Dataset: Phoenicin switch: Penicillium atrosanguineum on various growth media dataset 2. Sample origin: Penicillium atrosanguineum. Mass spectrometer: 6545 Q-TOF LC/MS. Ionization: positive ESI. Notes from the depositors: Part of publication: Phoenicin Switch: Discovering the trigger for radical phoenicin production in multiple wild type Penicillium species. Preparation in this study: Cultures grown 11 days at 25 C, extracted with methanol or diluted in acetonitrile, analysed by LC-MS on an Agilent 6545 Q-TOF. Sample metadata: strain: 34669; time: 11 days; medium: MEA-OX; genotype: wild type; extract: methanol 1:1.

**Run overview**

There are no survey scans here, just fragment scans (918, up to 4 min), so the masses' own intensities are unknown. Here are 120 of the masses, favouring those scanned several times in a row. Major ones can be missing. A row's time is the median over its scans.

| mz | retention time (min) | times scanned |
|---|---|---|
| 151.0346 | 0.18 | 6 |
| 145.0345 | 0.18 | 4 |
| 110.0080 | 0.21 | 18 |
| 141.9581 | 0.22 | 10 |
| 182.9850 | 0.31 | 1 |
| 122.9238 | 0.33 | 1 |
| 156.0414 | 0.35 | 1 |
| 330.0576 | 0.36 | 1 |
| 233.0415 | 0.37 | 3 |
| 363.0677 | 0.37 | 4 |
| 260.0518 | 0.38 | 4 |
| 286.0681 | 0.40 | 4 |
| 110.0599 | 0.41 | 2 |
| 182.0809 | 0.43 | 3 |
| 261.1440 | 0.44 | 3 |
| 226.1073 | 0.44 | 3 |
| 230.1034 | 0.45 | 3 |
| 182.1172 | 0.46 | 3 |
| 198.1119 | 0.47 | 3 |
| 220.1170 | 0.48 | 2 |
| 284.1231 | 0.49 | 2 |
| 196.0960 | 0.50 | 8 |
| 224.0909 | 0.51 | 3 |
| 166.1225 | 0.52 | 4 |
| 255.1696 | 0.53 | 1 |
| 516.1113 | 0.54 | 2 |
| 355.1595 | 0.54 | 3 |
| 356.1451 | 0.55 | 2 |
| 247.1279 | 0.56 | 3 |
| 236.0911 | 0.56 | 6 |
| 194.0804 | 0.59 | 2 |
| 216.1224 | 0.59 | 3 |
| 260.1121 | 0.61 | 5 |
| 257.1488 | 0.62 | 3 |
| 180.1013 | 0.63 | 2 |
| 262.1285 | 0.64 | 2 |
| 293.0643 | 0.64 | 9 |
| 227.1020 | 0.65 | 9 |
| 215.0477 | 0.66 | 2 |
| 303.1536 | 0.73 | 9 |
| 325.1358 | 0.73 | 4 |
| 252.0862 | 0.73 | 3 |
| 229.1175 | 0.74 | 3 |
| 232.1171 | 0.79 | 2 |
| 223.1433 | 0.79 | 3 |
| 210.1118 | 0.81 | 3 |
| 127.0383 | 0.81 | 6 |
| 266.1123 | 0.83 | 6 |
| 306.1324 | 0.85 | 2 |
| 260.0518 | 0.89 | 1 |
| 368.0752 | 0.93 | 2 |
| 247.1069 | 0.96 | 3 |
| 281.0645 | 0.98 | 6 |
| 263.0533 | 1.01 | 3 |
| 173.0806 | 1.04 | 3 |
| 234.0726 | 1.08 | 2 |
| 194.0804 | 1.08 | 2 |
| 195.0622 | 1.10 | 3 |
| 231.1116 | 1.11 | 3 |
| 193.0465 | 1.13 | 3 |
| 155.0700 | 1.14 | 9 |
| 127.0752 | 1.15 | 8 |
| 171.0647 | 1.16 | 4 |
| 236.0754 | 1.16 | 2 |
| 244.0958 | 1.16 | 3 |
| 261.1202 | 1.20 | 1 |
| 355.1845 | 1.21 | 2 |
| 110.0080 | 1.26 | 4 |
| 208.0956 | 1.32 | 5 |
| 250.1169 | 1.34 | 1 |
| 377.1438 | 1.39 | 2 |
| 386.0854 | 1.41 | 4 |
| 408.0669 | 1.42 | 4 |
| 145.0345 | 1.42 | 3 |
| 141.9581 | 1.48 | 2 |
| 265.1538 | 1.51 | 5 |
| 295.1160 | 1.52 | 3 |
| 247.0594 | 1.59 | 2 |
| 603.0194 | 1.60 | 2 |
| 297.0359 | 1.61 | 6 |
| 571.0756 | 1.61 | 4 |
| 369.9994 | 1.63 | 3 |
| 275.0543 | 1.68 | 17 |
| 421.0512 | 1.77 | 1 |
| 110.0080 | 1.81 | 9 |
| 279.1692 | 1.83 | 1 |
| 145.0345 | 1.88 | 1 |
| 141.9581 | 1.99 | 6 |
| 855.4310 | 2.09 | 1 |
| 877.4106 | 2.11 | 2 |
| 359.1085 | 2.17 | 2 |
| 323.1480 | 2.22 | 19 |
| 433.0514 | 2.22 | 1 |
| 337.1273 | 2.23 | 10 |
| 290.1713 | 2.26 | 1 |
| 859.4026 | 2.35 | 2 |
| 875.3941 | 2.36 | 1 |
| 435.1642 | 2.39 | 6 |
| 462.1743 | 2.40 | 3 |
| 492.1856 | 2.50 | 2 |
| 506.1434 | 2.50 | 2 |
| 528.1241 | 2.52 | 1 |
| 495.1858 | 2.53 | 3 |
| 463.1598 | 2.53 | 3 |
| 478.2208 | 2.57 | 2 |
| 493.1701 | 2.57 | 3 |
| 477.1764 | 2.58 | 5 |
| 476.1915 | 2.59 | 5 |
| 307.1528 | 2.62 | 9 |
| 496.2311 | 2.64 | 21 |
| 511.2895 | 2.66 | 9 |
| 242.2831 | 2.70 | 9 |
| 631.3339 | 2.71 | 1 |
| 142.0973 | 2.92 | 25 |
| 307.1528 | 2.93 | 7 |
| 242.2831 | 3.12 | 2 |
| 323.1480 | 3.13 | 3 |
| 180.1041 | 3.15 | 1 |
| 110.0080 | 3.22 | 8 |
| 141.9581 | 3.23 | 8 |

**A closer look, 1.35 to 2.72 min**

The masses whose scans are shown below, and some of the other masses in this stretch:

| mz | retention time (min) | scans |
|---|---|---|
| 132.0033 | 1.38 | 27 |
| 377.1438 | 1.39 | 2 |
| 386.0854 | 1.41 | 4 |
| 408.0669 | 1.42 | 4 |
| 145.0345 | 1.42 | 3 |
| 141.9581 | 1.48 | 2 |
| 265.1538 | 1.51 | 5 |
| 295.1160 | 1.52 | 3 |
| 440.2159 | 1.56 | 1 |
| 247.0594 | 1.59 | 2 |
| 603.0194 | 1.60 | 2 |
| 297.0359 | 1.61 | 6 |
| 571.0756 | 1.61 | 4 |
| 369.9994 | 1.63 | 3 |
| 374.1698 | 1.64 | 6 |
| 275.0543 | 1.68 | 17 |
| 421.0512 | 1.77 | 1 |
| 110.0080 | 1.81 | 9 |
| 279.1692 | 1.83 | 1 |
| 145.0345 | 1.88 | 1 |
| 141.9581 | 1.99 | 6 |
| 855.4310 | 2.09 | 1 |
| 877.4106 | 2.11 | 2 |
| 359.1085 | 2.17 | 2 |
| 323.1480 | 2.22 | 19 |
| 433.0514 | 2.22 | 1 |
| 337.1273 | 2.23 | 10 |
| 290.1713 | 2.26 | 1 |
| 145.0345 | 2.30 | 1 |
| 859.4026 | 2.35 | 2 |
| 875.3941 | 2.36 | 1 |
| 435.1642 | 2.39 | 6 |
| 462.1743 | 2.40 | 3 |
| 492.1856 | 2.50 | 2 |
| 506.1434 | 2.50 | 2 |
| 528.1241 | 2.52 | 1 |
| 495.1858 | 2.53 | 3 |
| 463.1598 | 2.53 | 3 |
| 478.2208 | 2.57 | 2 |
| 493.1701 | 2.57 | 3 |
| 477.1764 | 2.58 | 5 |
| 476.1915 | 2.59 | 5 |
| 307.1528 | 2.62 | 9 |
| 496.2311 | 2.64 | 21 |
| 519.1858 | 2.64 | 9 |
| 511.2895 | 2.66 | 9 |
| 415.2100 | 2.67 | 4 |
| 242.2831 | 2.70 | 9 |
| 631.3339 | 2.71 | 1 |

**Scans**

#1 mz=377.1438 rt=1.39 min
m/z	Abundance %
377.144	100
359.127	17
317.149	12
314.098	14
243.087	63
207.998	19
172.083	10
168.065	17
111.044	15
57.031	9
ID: Peaks explained: 168.065 C8H10NO3+, 111.044 C6H7O2+. [M+H]+ of C17H20N4O6; best candidate, uncertain: Riboflavin, Cc1cc2nc3c(=O)[nH]c(=O)nc-3n(CC(O)C(O)C(O)CO)c2cc1C. Estimated probability 0.62. Class: Pteridines and derivatives.
Possible structures for C17H20N4O6 [M+H]+ (probability): Riboflavin, Cc1cc2nc3c(=O)[nH]c(=O)nc-3n(CC(O)C(O)C(O)CO)c2cc1C 0.62; Cc1cc2nc3[nH]c(=O)n(CC(O)C(O)C(O)CO)c(=O)c3nc2cc1C 0.09; Cc1cc2nc(-c3nnco3)c(=O)n(CC(O)C(O)C(O)CO)c2cc1C 0.08; Cc1cccc2c1nc1c(=O)n(C)c(=O)nc-1n2CC(O)C(O)C(O)CO 0.06; Cc1cc2nc3c(=O)[nH]c(=O)[nH]c3nc2cc1CCC(O)C(O)C(O)CO 0.04; not listed 0.11

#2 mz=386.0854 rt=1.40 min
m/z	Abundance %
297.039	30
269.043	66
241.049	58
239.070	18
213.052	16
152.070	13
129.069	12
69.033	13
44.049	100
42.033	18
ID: Reads as metal adduct ion. Estimated probability 0.67.

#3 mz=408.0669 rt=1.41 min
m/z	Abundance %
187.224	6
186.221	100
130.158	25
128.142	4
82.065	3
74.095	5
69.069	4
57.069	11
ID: Best ion formula, uncertain: C19H15NNaO8+. Another ion of the same compound would help confirm this. Some main peaks are unassigned, so the spectrum may be mixed.

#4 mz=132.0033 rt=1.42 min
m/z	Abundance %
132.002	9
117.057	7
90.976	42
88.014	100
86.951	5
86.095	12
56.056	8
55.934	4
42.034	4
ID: Likely salt cluster ion: C3H4NO2Na2+. A better scan would help confirm this. Estimated probability 0.95.

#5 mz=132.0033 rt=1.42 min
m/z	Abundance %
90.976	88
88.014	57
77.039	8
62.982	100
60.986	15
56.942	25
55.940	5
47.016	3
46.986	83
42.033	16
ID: Reads as inorganic or metal-containing ion. Estimated probability 0.80.

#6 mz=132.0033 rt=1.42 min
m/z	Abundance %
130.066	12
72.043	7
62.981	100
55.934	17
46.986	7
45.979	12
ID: Reads as inorganic or metal-containing ion. Estimated probability 0.80.

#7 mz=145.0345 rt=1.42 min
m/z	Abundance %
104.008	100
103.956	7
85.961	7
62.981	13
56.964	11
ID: Reads as inorganic or metal-containing ion. A better scan would help confirm this. Estimated probability 0.54.

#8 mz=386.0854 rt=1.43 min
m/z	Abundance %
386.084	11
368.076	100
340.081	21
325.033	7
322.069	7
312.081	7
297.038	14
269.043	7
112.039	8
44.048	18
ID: Mass differences fit H2O to 368.076, CH2O2 to 340.081. Best ion formula, uncertain: C19H16NO8+. Estimated probability 0.56.

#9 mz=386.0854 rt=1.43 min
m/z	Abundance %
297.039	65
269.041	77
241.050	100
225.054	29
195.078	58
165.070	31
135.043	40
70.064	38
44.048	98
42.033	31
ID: Assigned ions: 269.041 C15H9O5+, 241.050 C14H9O4+, 44.048 C2H6N+. Best ion formula, uncertain: C19H16NO8+. Estimated probability 0.68.
Possible structures for C19H15NO8 [M+H]+ (probability): O=C(O)CN(CC(=O)O)Cc1cc2c(c(O)c1O)C(=O)c1ccccc1C2=O 0.33; not listed 0.67

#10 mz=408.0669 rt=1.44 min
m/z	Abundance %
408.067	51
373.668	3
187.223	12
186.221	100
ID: Best ion formula, uncertain: C19H15NNaO8+. Another ion of the same compound would help confirm this. Some main peaks are unassigned, so the spectrum may be mixed.

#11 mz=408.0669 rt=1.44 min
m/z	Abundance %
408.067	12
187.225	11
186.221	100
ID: Best ion formula, uncertain: C19H15NNaO8+. Another ion of the same compound would help confirm this. Some main peaks are unassigned, so the spectrum may be mixed.

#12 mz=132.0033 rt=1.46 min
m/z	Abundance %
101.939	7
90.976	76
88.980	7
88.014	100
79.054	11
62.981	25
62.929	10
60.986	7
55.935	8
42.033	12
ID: Reads as inorganic or metal-containing ion. A better scan would help confirm this. Estimated probability 0.78.

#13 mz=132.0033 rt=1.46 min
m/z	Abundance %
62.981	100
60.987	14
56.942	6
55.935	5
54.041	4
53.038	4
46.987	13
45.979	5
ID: Reads as inorganic or metal-containing ion. Estimated probability 0.80.

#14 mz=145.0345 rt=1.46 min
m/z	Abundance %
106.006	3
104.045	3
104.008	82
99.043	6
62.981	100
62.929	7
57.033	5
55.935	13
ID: Reads as inorganic or metal-containing ion. A better scan would help confirm this. Estimated probability 0.62.

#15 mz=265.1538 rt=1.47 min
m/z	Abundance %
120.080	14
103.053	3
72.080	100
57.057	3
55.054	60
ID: Assigned product ions: 120.080 C8H10N+, 103.053 C8H7+, 72.080 C4H10N+, 55.054 C4H7+. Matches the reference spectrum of Valylphenylalanine. Formula C14H20N2O3, ion [M+H]+, structure CC(C)C(N)C(=O)NC(Cc1ccccc1)C(=O)O.

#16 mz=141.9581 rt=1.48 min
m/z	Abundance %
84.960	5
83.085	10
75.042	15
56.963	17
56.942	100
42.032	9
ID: Reads as inorganic or metal-containing ion. Estimated probability 0.80.

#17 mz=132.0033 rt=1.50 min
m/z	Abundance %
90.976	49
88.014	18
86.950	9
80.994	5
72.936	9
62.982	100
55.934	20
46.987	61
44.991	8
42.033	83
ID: Reads as inorganic or metal-containing ion. Estimated probability 0.80.

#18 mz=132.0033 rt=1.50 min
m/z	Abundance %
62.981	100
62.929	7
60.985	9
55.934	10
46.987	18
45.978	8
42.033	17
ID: Reads as inorganic or metal-containing ion. Estimated probability 0.80.

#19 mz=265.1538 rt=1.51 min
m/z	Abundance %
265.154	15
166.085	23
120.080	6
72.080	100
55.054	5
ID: [M+H]+ of C14H20N2O3; probably Valylphenylalanine, CC(C)C(N)C(=O)NC(Cc1ccccc1)C(=O)O or a near isomer. Estimated probability 0.77. Class: Carboxylic acids and derivatives.

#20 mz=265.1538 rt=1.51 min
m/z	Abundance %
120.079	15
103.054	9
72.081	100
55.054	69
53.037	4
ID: [M+H]+ of C14H20N2O3; probably Valylphenylalanine, CC(C)C(N)C(=O)NC(Cc1ccccc1)C(=O)O or a near isomer. Estimated probability 0.72. Class: Carboxylic acids and derivatives. A better scan would help confirm this.

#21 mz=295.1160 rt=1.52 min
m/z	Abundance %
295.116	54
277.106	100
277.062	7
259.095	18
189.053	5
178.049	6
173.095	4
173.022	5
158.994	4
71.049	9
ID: Fragments: 277.106 C15H17O5+, 259.095 C15H15O4+. C15H19O6+; most likely C15H18O6 as [M+H]+. No structure assigned. Estimated probability 0.92.

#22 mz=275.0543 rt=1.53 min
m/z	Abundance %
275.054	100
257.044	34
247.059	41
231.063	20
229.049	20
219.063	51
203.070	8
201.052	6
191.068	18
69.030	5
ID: Assigned ions: 257.044 C14H9O5+, 247.059 C13H11O5+, 231.063 C13H11O4+, 229.049 C13H9O4+, 219.063 C12H11O4+, 191.068 C11H11O3+. C14H11O6+; most likely C14H10O6 as [M+H]+. No structure assigned. Estimated probability 0.70.
Possible structures for C14H10O6 [M+H]+ (probability): 3,4,8,9-tetrahydroxy-1-methylbenzo[c]chromen-6-one, Cc1cc(O)c(O)c2oc(=O)c3cc(O)c(O)cc3c12 0.06; 3,4,9,10-tetrahydroxy-8-methylbenzo[c]chromen-6-one, Cc1cc2c(=O)oc3c(O)c(O)ccc3c2c(O)c1O 0.04; 1,2,3-trihydroxy-6-methoxyxanthen-9-one, COc1ccc2c(=O)c3c(O)c(O)c(O)cc3oc2c1 0.04; not listed 0.86

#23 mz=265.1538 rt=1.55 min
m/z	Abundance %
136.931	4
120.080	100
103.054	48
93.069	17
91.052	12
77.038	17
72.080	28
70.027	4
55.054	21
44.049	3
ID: Marker ions: 120.080 phenylalanine immonium, 72.080 valine immonium. Tentative: Valylphenylalanine (C14H20N2O3, [M+H]+), CC(C)C(N)C(=O)NC(Cc1ccccc1)C(=O)O, or a close isomer.

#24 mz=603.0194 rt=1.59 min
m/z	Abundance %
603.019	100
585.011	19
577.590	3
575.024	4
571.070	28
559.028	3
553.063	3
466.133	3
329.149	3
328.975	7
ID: Mass differences fit H2O to 585.011, CO to 575.024.

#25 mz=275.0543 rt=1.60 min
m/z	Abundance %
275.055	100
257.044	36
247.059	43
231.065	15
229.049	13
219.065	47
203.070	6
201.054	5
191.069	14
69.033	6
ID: C14H11O6+; most likely C14H10O6 as [M+H]+. No structure assigned. Estimated probability 0.71.
Possible structures for C14H10O6 [M+H]+ (probability): 3,4,8,9-tetrahydroxy-1-methylbenzo[c]chromen-6-one, Cc1cc(O)c(O)c2oc(=O)c3cc(O)c(O)cc3c12 0.06; 3,4,9,10-tetrahydroxy-8-methylbenzo[c]chromen-6-one, Cc1cc2c(=O)oc3c(O)c(O)ccc3c2c(O)c1O 0.04; 1,2,3-trihydroxy-6-methoxyxanthen-9-one, COc1ccc2c(=O)c3c(O)c(O)c(O)cc3oc2c1 0.04; not listed 0.86

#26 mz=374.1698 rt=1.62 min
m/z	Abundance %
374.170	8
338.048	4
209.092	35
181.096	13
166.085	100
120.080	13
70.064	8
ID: C19H24N3O5+; most likely C19H23N3O5 as [M+H]+. No structure assigned. Estimated probability 0.74.
Possible structures for C19H23N3O5 [M+H]+ (probability): O=C1CCC(C(=O)N2CCCC2C(=O)NC(Cc2ccccc2)C(=O)O)N1 (in silico) 0.12; O=C1CCC(C(=O)NC(Cc2ccccc2)C(=O)N2CCCC2C(=O)O)N1 0.05; not listed 0.83

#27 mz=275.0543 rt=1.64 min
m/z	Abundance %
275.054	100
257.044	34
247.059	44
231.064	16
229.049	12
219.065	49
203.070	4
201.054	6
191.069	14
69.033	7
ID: C14H11O6+; most likely C14H10O6 as [M+H]+. No structure assigned. Estimated probability 0.71.
Possible structures for C14H10O6 [M+H]+ (probability): 3,4,8,9-tetrahydroxy-1-methylbenzo[c]chromen-6-one, Cc1cc(O)c(O)c2oc(=O)c3cc(O)c(O)cc3c12 0.06; 3,4,9,10-tetrahydroxy-8-methylbenzo[c]chromen-6-one, Cc1cc2c(=O)oc3c(O)c(O)ccc3c2c(O)c1O 0.04; 1,2,3-trihydroxy-6-methoxyxanthen-9-one, COc1ccc2c(=O)c3c(O)c(O)c(O)cc3oc2c1 0.04; not listed 0.86

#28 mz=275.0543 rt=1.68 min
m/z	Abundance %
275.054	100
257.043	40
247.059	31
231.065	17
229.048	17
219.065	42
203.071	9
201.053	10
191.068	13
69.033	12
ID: Peaks explained: 257.043 C14H9O5+, 247.059 C13H11O5+, 219.065 C12H11O4+. C14H11O6+; most likely C14H10O6 as [M+H]+. No structure assigned. Estimated probability 0.71.
Possible structures for C14H10O6 [M+H]+ (probability): 3,4,8,9-tetrahydroxy-1-methylbenzo[c]chromen-6-one, Cc1cc(O)c(O)c2oc(=O)c3cc(O)c(O)cc3c12 0.06; 3,4,9,10-tetrahydroxy-8-methylbenzo[c]chromen-6-one, Cc1cc2c(=O)oc3c(O)c(O)ccc3c2c(O)c1O 0.04; 1,2,3-trihydroxy-6-methoxyxanthen-9-one, COc1ccc2c(=O)c3c(O)c(O)c(O)cc3oc2c1 0.04; not listed 0.86

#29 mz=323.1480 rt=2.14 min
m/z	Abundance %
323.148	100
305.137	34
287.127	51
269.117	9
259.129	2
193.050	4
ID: Best ion formula, uncertain: C17H23O6+. Estimated probability 0.74.

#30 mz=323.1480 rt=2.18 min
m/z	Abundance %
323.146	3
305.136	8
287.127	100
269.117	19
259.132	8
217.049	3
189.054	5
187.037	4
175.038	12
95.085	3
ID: C17H23O6+; most likely C17H22O6 as [M+H]+. No structure assigned. Estimated probability 0.93.

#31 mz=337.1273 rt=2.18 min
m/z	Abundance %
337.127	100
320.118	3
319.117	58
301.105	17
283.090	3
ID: C17H21O7+; most likely C17H20O7 as [M+H]+. No structure assigned. Estimated probability 0.96.

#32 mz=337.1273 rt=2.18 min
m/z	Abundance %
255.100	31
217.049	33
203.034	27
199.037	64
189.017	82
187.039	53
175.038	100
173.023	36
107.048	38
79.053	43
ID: Peaks explained: 187.039 C11H7O3+, 175.038 C10H7O3+, 107.048 C7H7O+, 79.053 C6H7+. C17H21O7+; most likely C17H20O7 as [M+H]+. No structure assigned. Estimated probability 0.90.

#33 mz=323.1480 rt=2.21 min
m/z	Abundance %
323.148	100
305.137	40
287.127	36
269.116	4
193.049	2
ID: Fragments: 305.137 C17H21O5+, 287.127 C17H19O4+, 269.116 C17H17O3+, 193.049 C10H9O4+. C17H23O6+; most likely C17H22O6 as [M+H]+. No structure assigned. Estimated probability 0.87.

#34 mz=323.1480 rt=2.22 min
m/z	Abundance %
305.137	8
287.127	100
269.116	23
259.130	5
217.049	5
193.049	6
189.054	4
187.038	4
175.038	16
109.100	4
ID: Assigned ions: 287.127 C17H19O4+, 269.116 C17H17O3+. C17H23O6+; most likely C17H22O6 as [M+H]+. No structure assigned. Estimated probability 0.92.

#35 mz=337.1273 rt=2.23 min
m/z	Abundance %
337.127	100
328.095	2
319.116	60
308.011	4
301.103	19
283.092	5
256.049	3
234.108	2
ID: Fragments: 319.116 C17H19O6+, 301.103 C17H17O5+. C17H21O7+; most likely C17H20O7 as [M+H]+. No structure assigned. Estimated probability 0.95.

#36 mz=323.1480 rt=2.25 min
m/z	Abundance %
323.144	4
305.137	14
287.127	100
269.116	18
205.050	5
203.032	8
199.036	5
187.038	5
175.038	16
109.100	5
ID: C17H23O6+; most likely C17H22O6 as [M+H]+. No structure assigned. Estimated probability 0.91.

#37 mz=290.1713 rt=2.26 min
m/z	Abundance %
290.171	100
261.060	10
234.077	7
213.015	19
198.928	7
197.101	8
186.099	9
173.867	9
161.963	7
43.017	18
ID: Low-mass fragments fit 43.017 C2H3O+.

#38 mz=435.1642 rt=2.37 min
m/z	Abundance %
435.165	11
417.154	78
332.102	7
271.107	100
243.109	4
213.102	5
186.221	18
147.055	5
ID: Neutral formula C23H22N4O5 ([M+H]+); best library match Tryptoquivaline Q, SMILES O=c1c2ccccc2ncn1C(CC1(O)c2ccccc2N2C(=O)C(C)(C)NC21)C(=O)O. Stereochemistry is not determined. (Diazanaphthalenes)

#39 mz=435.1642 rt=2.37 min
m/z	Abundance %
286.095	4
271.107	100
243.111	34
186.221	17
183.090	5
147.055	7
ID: Formula C23H22N4O5, ion [M+H]+. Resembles Tryptoquivaline Q (CC1(C)NC2N(C1=O)c1ccccc1C2(O)CC(C(=O)O)n1cnc2ccccc2c1=O) but not peak for peak; possibly an isomer.

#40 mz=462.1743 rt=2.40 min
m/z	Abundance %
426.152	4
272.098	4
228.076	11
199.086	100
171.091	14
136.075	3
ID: Fragments: 426.152 C24H20N5O3+, 228.076 C12H10N3O2+, 199.086 C12H11N2O+, 171.091 C11H11N2+. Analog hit: BRD-K35234321-001-01-9 | CC1C(=O)N2c3ccccc3C3(O)CC4C(=O)NC(C)(c5nc6ccccc6c(=O)n54)N1C23 | [M+H]+ | delta +18.0106 | +H2O. Ion formula C24H24N5O5+. Most simply water added: a hydrated form, or a less dehydrated ion of the same compound, position undetermined. Treat the relationship as a lead only.

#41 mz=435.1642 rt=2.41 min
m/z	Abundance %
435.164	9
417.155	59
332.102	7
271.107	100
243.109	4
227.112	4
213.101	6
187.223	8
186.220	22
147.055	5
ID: Putatively Tryptoquivaline Q (C23H22N4O5, [M+H]+): CC1(C)NC2N(C1=O)c1ccccc1C2(O)CC(C(=O)O)n1cnc2ccccc2c1=O Stereochemistry is not determined.

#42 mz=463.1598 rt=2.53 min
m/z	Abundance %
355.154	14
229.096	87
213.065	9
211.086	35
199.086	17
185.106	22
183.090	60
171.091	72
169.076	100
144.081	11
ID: Ion formula C24H23N4O6+; adduct and structure open. A better scan would help confirm this. Estimated probability 0.97.

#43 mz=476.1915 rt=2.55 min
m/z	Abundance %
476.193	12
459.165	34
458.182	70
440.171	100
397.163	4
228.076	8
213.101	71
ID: Assigned product ions: 459.165 C25H23N4O5+, 458.182 C25H24N5O4+, 440.171 C25H22N5O3+, 213.101 C13H13N2O+. C25H26N5O5+; most likely C25H25N5O5 as [M+H]+. No structure assigned. Estimated probability 0.95.
Possible structures for C25H25N5O5 [M+H]+ (probability): CC1(C)NC2N(C1=O)c1ccccc1C2(O)CC1C(=O)NC(C)(O)c2nc3ccccc3c(=O)n21 (in silico) 0.19; not listed 0.81

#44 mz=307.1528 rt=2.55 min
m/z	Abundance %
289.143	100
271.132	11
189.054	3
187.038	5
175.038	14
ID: C17H23O5+; most likely C17H22O5 as [M+H]+. No structure assigned. Estimated probability 0.96.

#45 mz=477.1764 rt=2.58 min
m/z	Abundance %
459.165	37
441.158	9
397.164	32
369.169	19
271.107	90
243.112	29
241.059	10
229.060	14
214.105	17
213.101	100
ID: Mass differences fit H2O to 459.165. C25H25N4O6+; most likely C25H24N4O6 as [M+H]+. No structure assigned. A better scan would help confirm this. Estimated probability 0.88.
Possible structures for C25H24N4O6 [M+H]+ (probability): CC(=O)c1nc2ccccc2c(=O)n1C(CC1(O)c2ccccc2N2C(=O)C(C)(C)NC21)C(=O)O 0.13; not listed 0.87

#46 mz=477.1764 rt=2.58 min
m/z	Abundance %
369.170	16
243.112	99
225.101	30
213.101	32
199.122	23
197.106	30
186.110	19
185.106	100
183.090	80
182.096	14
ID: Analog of Tryptoquivaline Q (CC1(C)NC2N(C1=O)c1ccccc1C2(O)CC(C(=O)O)n1cnc2ccccc2c1=O); mass difference +42.0106, +C2H2O. Likely C25H24N4O6, observed as [M+H]+. Treat the relationship as a lead only.

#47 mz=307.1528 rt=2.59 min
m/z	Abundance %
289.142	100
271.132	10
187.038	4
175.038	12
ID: C17H23O5+; most likely C17H22O5 as [M+H]+. No structure assigned. Estimated probability 0.96.

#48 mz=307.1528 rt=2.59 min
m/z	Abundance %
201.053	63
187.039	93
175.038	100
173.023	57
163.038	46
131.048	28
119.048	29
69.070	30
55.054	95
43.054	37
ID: Fragments: 175.038 C10H7O3+, 55.054 C4H7+. C17H23O5+; most likely C17H22O5 as [M+H]+. No structure assigned. Estimated probability 0.92.
Possible structures for C17H22O5 [M+H]+ (probability): CCCCCCCC1CC2=CC(=O)C(C(=O)O)=C(O)C2=CO1 0.15; not listed 0.85

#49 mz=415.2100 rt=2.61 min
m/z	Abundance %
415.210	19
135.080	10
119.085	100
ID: Fragments: 135.080 C9H11O+, 119.085 C9H11+. [M+H]+ of C24H30O6; best candidate, uncertain: Dimethyldibenzylidene sorbitol, Cc1ccc(C2OC3COC(c4ccc(C)c(C)c4)OC3C(C(O)CO)O2)cc1C. Estimated probability 0.51.
Possible structures for C24H30O6 [M+H]+ (probability): Dimethyldibenzylidene sorbitol, Cc1ccc(C2OC3COC(c4ccc(C)c(C)c4)OC3C(C(O)CO)O2)cc1C 0.51; not listed 0.49

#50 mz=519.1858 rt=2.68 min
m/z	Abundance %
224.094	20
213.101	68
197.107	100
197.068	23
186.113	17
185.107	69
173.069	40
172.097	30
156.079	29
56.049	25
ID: Likely calcium adduct ion: CaC17H39N2O11S+. Estimated probability 0.55.

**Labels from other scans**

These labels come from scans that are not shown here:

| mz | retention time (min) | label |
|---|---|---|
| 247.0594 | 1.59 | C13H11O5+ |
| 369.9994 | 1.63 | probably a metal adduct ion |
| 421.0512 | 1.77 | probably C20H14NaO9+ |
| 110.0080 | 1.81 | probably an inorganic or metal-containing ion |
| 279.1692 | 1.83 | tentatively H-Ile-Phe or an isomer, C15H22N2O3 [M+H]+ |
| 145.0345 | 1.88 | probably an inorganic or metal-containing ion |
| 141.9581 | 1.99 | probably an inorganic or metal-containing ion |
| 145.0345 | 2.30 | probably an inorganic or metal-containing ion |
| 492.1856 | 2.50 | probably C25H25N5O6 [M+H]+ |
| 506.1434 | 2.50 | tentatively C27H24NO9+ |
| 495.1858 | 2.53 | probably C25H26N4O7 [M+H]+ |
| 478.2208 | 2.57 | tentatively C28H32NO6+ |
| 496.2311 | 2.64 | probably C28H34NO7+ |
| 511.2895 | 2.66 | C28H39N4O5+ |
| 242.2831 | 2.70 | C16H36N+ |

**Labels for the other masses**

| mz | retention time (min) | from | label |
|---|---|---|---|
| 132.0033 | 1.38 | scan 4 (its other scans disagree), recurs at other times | probably a salt cluster ion (perhaps background, or a peak's tail) |
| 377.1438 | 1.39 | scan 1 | tentatively Riboflavin, C17H20N4O6 [M+H]+ |
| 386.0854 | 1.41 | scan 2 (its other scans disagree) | probably a metal adduct ion |
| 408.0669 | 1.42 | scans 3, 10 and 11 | tentatively C19H15NNaO8+ (the spectrum may be mixed) |
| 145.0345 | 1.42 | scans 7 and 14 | probably an inorganic or metal-containing ion |
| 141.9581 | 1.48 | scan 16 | probably an inorganic or metal-containing ion |
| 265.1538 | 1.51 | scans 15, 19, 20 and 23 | putatively Valylphenylalanine, C14H20N2O3 [M+H]+ |
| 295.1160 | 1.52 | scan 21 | probably C15H18O6 [M+H]+ |
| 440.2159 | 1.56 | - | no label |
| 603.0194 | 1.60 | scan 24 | no label |
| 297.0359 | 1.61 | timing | probably [M+Na]+ of the molecule that gives 275.0543 (C14H10O6) |
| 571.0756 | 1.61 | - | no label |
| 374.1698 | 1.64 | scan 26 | probably C19H23N3O5 [M+H]+ |
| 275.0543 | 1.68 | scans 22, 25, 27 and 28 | probably C14H10O6 [M+H]+ |
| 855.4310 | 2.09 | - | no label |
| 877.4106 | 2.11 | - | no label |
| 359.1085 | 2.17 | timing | probably [M+Na]+ of the molecule that gives 337.1273 (C17H20O7) |
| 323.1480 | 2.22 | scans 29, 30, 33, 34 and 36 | probably C17H22O6 [M+H]+ |
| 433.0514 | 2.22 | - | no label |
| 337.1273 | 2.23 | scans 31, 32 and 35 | probably C17H20O7 [M+H]+ |
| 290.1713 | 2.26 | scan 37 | no label |
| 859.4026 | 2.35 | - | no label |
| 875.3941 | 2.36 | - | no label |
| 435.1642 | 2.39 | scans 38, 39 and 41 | putatively Tryptoquivaline Q, C23H22N4O5 [M+H]+ |
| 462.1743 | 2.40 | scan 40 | C24H24N5O5+ |
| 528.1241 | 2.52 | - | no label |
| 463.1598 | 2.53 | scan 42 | probably C24H23N4O6+ |
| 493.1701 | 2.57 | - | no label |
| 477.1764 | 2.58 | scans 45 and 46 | probably C25H24N4O6 [M+H]+ |
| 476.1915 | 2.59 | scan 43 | probably C25H25N5O5 [M+H]+ |
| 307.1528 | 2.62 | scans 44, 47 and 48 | probably C17H22O5 [M+H]+ |
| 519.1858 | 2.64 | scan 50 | probably a calcium adduct ion |
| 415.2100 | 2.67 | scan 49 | tentatively Dimethyldibenzylidene sorbitol, C24H30O6 [M+H]+ |
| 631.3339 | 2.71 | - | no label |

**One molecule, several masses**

- At 1.68 min, 2 masses probably come from one molecule, C14H10O6: 275.0543 [M+H]+ and 297.0359 [M+Na]+.
- At 2.23 min, 2 masses probably come from one molecule, C17H20O7: 337.1273 [M+H]+ and 359.1085 [M+Na]+.